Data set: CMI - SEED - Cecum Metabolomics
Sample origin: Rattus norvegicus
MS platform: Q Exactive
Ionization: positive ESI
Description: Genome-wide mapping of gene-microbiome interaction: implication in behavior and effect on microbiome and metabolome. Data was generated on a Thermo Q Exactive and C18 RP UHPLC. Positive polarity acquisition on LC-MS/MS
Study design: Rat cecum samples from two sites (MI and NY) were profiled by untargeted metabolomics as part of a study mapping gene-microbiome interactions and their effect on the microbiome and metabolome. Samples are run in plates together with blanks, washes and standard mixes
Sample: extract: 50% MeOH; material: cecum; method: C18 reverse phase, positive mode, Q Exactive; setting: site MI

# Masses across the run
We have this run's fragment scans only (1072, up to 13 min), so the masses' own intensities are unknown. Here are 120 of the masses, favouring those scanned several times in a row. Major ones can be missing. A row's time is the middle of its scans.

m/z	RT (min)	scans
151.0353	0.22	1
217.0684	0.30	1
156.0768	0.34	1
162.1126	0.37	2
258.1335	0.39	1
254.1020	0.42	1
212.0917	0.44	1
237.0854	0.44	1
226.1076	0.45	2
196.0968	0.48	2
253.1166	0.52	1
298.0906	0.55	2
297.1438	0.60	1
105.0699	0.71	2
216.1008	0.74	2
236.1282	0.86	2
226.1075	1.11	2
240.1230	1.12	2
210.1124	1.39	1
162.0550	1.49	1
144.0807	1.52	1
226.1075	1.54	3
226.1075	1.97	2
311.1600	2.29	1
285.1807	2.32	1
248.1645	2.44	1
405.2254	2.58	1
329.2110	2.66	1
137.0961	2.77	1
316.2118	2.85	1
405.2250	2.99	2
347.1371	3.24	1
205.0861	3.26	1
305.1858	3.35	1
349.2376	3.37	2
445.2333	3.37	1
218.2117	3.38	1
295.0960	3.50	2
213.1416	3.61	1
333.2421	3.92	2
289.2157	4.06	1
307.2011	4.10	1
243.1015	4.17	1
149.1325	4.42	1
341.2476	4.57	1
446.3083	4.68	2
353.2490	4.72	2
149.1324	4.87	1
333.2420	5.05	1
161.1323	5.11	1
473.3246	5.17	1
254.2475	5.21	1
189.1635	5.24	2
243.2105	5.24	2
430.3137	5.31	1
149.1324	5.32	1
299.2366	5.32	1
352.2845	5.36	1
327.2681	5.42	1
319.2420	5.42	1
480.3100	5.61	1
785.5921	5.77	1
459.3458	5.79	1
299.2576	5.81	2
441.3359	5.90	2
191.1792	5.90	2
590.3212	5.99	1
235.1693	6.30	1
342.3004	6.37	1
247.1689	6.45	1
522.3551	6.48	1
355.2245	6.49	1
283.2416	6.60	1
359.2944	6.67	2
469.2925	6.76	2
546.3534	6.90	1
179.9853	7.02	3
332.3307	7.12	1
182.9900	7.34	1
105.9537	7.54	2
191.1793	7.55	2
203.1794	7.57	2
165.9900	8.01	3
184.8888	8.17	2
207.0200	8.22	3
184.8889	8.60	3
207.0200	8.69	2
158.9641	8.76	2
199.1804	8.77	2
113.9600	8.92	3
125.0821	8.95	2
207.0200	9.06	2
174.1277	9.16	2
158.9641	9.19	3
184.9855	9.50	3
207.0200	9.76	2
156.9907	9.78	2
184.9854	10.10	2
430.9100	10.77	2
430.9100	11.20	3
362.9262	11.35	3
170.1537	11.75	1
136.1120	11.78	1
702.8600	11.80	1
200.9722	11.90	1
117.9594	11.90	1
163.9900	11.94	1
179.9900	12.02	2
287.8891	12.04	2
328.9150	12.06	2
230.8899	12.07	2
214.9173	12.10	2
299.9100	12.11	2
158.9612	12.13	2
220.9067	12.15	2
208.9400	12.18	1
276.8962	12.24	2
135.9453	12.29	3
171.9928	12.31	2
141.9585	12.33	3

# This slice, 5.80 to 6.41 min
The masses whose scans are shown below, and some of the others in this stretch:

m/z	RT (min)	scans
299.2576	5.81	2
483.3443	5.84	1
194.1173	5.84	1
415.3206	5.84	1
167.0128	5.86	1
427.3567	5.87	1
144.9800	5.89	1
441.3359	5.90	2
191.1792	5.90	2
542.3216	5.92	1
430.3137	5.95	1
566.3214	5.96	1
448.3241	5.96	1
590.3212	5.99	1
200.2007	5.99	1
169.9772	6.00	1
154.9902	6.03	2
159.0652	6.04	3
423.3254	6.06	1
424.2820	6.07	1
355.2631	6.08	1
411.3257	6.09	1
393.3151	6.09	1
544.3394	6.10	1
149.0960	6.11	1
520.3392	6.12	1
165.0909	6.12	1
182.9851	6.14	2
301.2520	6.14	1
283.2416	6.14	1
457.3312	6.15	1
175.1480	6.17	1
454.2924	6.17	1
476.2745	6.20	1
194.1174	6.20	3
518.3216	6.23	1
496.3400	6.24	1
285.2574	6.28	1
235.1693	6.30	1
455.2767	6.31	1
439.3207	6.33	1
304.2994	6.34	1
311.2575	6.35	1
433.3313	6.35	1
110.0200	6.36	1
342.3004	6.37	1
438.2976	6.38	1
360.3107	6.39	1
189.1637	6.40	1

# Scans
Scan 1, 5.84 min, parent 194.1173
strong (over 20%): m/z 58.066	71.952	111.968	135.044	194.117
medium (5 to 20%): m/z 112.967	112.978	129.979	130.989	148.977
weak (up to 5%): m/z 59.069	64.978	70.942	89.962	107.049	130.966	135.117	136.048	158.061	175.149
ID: Precursor loses C3H9N to 135.044. Fragment formulas: 135.044 C8H7O2+, 58.066 C3H8N+. Ion C11H16NO2+, likely [M]+ of C11H16NO2; structure open.

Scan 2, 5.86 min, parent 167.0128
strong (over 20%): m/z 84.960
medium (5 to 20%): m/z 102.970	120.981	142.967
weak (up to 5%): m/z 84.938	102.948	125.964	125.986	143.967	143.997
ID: Reads as inorganic or metal-containing ion. (p = 0.80)

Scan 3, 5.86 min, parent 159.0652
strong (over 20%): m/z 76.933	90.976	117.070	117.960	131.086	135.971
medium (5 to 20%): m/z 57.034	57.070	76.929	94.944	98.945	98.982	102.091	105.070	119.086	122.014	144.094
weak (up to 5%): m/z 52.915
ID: Reads as inorganic or metal-containing ion. A better scan would help confirm this. (p = 0.78)

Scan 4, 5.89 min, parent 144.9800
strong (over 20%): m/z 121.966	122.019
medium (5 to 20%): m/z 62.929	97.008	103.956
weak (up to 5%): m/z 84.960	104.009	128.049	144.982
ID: Reads as inorganic or metal-containing ion. (p = 0.80)

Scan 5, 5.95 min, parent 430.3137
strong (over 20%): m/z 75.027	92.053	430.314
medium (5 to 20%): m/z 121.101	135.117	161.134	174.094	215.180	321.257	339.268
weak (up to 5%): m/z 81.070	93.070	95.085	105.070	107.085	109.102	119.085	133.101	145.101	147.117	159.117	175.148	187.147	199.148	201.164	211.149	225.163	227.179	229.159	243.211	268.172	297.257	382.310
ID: Fragments: 339.268 C24H35O+, 215.180 C16H23+, 92.053 C3H10NS+, 75.027 C3H7S+. Ion C27H44NOS+, likely [M+H-2H2O]+ of C27H47NO3S; structure open. (p = 0.80).
Chance of each structure for C27H47NO3S [M+H-2H2O]+: CSCCNC(=O)CCC(C)C1CCC2C3C(O)CC4CC(O)CCC4(C)C3CCC12C 0.24; CSCCNC(=O)CCC(C)C1CCC2C3CC(O)C4CC(O)CCC4(C)C3CCC12C (in silico) 0.11; CSCCNC(=O)CCC(C)C1CCC2C3CCC4CC(O)CCC4(C)C3CC(O)C12C 0.04; not listed 0.61

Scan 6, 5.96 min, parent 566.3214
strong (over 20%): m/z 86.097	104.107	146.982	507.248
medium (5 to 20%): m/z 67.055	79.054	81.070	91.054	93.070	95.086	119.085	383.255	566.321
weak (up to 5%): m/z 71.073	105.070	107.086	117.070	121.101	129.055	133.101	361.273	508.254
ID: Precursor loses C3H9N to 507.248. Assigned product ions: 507.248 C25H41NaO7P+, 146.982 C2H5NaO4P+, 86.097 C5H12N+. Ion C28H50NNaO7P+, likely [M+Na]+ of C28H50NO7P; structure open. (p = 0.98) Likely class: Glycerophospholipids.

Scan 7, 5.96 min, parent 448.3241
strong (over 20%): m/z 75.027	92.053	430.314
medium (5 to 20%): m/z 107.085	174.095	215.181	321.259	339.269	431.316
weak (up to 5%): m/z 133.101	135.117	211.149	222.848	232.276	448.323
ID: Comes out with scan 5, and together they fit one molecule, C27H47NO3S, as [M+H-2H2O]+ there and [M+H-H2O]+ here. That would make the ion C27H46NO2S+.
Chance of each structure for C27H47NO3S [M+H-H2O]+: CSCCNC(=O)CCC(C)C1CCC2C3C(O)CC4CC(O)CCC4(C)C3CCC12C 0.41; CSCCNC(=O)CCC(C)C1CCC2C3CCC4CC(O)CCC4(C)C3CC(O)C12C 0.05; not listed 0.54

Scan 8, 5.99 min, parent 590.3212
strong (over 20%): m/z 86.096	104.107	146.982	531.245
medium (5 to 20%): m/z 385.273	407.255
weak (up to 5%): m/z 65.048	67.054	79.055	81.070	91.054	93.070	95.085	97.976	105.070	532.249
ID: Peaks explained: 385.273 C25H37O3+, 146.982 C2H5NaO4P+, 104.107 C5H14NO+, 95.085 C7H11+, 86.096 C5H12N+, 81.070 C6H9+. Tentatively the lipid LPC 22:6 (C30H50NO7P, [M+Na]+). (p = 0.60)

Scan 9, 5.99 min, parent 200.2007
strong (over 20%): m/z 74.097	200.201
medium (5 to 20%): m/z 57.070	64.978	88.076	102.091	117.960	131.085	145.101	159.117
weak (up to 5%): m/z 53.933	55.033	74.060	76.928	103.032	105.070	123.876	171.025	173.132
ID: Ion C12H26NO+, likely [M+H]+ of C12H25NO; structure open.

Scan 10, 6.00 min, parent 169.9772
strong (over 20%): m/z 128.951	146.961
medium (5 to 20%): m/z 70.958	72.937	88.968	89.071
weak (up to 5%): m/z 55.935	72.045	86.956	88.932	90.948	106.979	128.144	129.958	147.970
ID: Reads as inorganic or metal-containing ion. (p = 0.80)

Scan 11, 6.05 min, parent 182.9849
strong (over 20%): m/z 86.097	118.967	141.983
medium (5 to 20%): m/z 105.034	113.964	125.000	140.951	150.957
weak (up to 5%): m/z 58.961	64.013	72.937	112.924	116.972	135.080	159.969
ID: Reads as inorganic or metal-containing ion. (p = 0.80)

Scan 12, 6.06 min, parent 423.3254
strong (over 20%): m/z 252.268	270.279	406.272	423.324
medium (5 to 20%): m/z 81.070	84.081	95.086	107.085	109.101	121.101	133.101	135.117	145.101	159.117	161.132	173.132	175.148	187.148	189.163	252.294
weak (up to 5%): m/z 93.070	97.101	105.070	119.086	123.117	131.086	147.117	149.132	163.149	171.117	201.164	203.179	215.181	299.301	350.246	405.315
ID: Fragments with one fitting formula: 133.101 C10H13+, 121.101 C9H13+, 109.101 C8H13+, 95.086 C7H11+, 84.081 C5H10N+.

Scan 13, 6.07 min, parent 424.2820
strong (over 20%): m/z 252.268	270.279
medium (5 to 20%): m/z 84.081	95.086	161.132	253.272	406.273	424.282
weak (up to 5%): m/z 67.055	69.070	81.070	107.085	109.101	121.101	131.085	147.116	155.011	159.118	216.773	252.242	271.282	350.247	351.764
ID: Fragment formulas: 406.273 C20H41NO5P+, 270.279 C17H36NO+, 252.268 C17H34N+, 84.081 C5H10N+. Tentatively the lipid LPE O-15:1 (C20H42NO6P, [M+H]+). (p = 0.69)

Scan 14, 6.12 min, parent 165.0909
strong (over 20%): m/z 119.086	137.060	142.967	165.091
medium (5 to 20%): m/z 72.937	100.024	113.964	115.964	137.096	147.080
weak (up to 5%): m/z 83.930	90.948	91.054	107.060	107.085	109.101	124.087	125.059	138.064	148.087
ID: Precursor loses H2O to 147.080, CO to 137.096, C2H4 to 137.060, CH2O2 to 119.086. Fragments: 137.060 C8H9O2+, 119.086 C9H11+. Ion C10H13O2+, likely [M+H]+ of C10H12O2; structure open.

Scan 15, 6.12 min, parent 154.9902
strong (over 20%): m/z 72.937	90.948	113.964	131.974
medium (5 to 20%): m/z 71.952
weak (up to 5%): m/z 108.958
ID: Reads as inorganic or metal-containing ion. (p = 0.80)

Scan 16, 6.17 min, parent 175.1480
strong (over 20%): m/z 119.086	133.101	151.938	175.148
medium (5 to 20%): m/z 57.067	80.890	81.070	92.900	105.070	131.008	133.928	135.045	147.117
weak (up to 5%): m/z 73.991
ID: Precursor loses C2H4 to 147.117, C3H6 to 133.101, C4H8 to 119.086. Peaks explained: 147.117 C11H15+, 133.101 C10H13+, 119.086 C9H11+, 105.070 C8H9+, 81.070 C6H9+. The ion is C13H19+. (p = 1.00)

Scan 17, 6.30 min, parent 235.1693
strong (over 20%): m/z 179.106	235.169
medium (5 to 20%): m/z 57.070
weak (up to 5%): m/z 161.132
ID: Precursor loses C4H8 to 179.106. Assigned ions: 179.106 C11H15O2+, 57.070 C4H9+. Likely 3,5-Ditert-butyl-4-hydroxybenzaldehyde, CC(C)(C)c1cc(C=O)cc(C(C)(C)C)c1O (C15H22O2, [M+H]+). (p = 0.88).
Chance of each structure for C15H22O2 [M+H]+: 3,5-Ditert-butyl-4-hydroxybenzaldehyde, CC(C)(C)c1cc(C=O)cc(C(C)(C)C)c1O 0.88; 3,5-Di-tert-butylsalicylaldehyde, CC(C)(C)c1cc(C=O)c(O)c(C(C)(C)C)c1 0.06; not listed 0.06

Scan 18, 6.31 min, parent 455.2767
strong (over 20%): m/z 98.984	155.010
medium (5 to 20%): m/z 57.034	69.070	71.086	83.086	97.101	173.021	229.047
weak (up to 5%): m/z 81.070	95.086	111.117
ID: Fragments: 155.010 C3H8O5P+, 98.984 H4O4P+. Tentatively the lipid LPG O-15:1 (C21H43O8P, [M+H]+). (p = 0.51)

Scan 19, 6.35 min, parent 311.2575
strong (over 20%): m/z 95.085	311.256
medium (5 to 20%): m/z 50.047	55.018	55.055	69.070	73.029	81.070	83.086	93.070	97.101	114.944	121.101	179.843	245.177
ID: Tentative formulas, best first: C19H35O3+, score 0.83. Assuming C19H35O3+: fragments: 95.085 C7H11+, 83.086 C6H11+, 73.029 C3H5O2+. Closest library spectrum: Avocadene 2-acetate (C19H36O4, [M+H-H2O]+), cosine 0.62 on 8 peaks; too weak to name it.

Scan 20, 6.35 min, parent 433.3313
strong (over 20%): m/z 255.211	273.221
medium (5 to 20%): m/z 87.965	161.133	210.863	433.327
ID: Fragments: 273.221 C19H29O+, 255.211 C19H27+, 161.133 C12H17+. Ion C27H45O4+, likely [M+H]+ of C27H44O4; structure open. (p = 0.72).
Chance of each structure for C27H44O4 [M+H]+: Barbourgenin, CC1C2C(CC3C4CCC5CC(O)CCC5(C)C4CCC32C)OC12CCC(CO)CO2 0.12; CC1COC2(OC3CC4C5CCC6CC(O)CCC6(C)C5CCC4(C)C3C2C)C(O)C1 0.04; CC1COC(C2(O)OC3CC4C5CCC6CC(O)CCC6(C)C5CCC4(C)C3C2C)C1 0.03; not listed 0.81

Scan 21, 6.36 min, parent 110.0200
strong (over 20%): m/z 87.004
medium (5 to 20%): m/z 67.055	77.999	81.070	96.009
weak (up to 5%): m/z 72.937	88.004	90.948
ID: No annotation.

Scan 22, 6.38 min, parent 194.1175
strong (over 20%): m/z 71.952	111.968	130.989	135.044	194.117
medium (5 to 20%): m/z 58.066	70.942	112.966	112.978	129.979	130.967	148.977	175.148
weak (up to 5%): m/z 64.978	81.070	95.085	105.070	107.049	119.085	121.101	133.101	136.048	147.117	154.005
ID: Precursor loses C3H9N to 135.044. Peaks explained: 135.044 C8H7O2+, 58.066 C3H8N+. Ion C11H16NO2+, likely [M]+ of C11H16NO2; structure open.

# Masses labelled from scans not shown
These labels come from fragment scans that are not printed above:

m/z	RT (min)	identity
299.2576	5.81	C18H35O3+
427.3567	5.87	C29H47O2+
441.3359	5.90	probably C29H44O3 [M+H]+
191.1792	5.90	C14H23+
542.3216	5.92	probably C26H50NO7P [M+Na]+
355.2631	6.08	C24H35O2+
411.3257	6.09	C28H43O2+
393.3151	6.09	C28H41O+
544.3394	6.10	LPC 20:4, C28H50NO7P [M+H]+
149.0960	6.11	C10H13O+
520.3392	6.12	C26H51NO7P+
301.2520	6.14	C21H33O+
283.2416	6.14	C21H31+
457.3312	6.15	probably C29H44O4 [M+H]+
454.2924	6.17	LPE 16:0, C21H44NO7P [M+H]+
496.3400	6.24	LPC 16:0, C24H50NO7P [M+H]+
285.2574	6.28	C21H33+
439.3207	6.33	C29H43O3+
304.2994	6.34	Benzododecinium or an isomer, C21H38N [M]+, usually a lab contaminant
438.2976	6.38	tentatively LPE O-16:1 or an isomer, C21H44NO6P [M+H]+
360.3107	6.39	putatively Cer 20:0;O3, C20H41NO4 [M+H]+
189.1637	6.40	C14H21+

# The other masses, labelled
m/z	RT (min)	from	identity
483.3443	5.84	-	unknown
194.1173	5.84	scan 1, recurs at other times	probably C11H16NO2 [M]+ (perhaps background, or a peak's tail)
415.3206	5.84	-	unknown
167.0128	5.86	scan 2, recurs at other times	probably an inorganic or metal-containing ion (perhaps background, or a peak's tail)
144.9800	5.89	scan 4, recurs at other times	probably an inorganic or metal-containing ion (perhaps background, or a peak's tail)
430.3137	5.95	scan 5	probably C27H47NO3S [M+H-2H2O]+
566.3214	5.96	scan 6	probably C28H50NO7P [M+Na]+
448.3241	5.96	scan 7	tentatively C27H46NO2S+
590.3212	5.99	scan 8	tentatively LPC 22:6, C30H50NO7P [M+Na]+
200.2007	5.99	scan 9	probably C12H25NO [M+H]+
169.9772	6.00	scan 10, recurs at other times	probably an inorganic or metal-containing ion (perhaps background, or a peak's tail)
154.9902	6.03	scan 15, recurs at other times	probably an inorganic or metal-containing ion (perhaps background, or a peak's tail)
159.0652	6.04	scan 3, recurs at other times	probably an inorganic or metal-containing ion (perhaps background, or a peak's tail)
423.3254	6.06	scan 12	unknown
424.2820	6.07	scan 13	tentatively LPE O-15:1, C20H42NO6P [M+H]+
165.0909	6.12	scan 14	probably C10H12O2 [M+H]+
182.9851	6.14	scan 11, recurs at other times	probably an inorganic or metal-containing ion (perhaps background, or a peak's tail)
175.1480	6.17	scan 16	C13H19+
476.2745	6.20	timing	probably [M+Na]+ of the molecule that gives 454.2924 (LPE 16:0)
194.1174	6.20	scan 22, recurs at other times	probably C11H16NO2 [M]+ (perhaps background, or a peak's tail)
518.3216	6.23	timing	probably [M+Na]+ of the molecule that gives 496.3400 (LPC 16:0)
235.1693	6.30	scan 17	likely 3,5-Ditert-butyl-4-hydroxybenzaldehyde, C15H22O2 [M+H]+, usually a lab contaminant
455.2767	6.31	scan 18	tentatively LPG O-15:1, C21H43O8P [M+H]+
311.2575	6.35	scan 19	unknown
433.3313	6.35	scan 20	probably C27H44O4 [M+H]+
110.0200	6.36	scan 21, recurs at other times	unknown (perhaps background, or a peak's tail)
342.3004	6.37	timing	probably [M+H-H2O]+ of the molecule that gives 360.3107 (putatively Cer 20:0;O3)

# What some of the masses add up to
- At 6.17 min, 2 masses probably come from one molecule, LPE 16:0 (C21H44NO7P): 454.2924 [M+H]+ and 476.2745 [M+Na]+.
- At 6.24 min, 2 masses probably come from one molecule, LPC 16:0 (C24H50NO7P): 496.3400 [M+H]+ and 518.3216 [M+Na]+.
- At 6.39 min, 2 masses probably come from one molecule, putatively Cer 20:0;O3 (C20H41NO4): 360.3107 [M+H]+ and 342.3004 [M+H-H2O]+.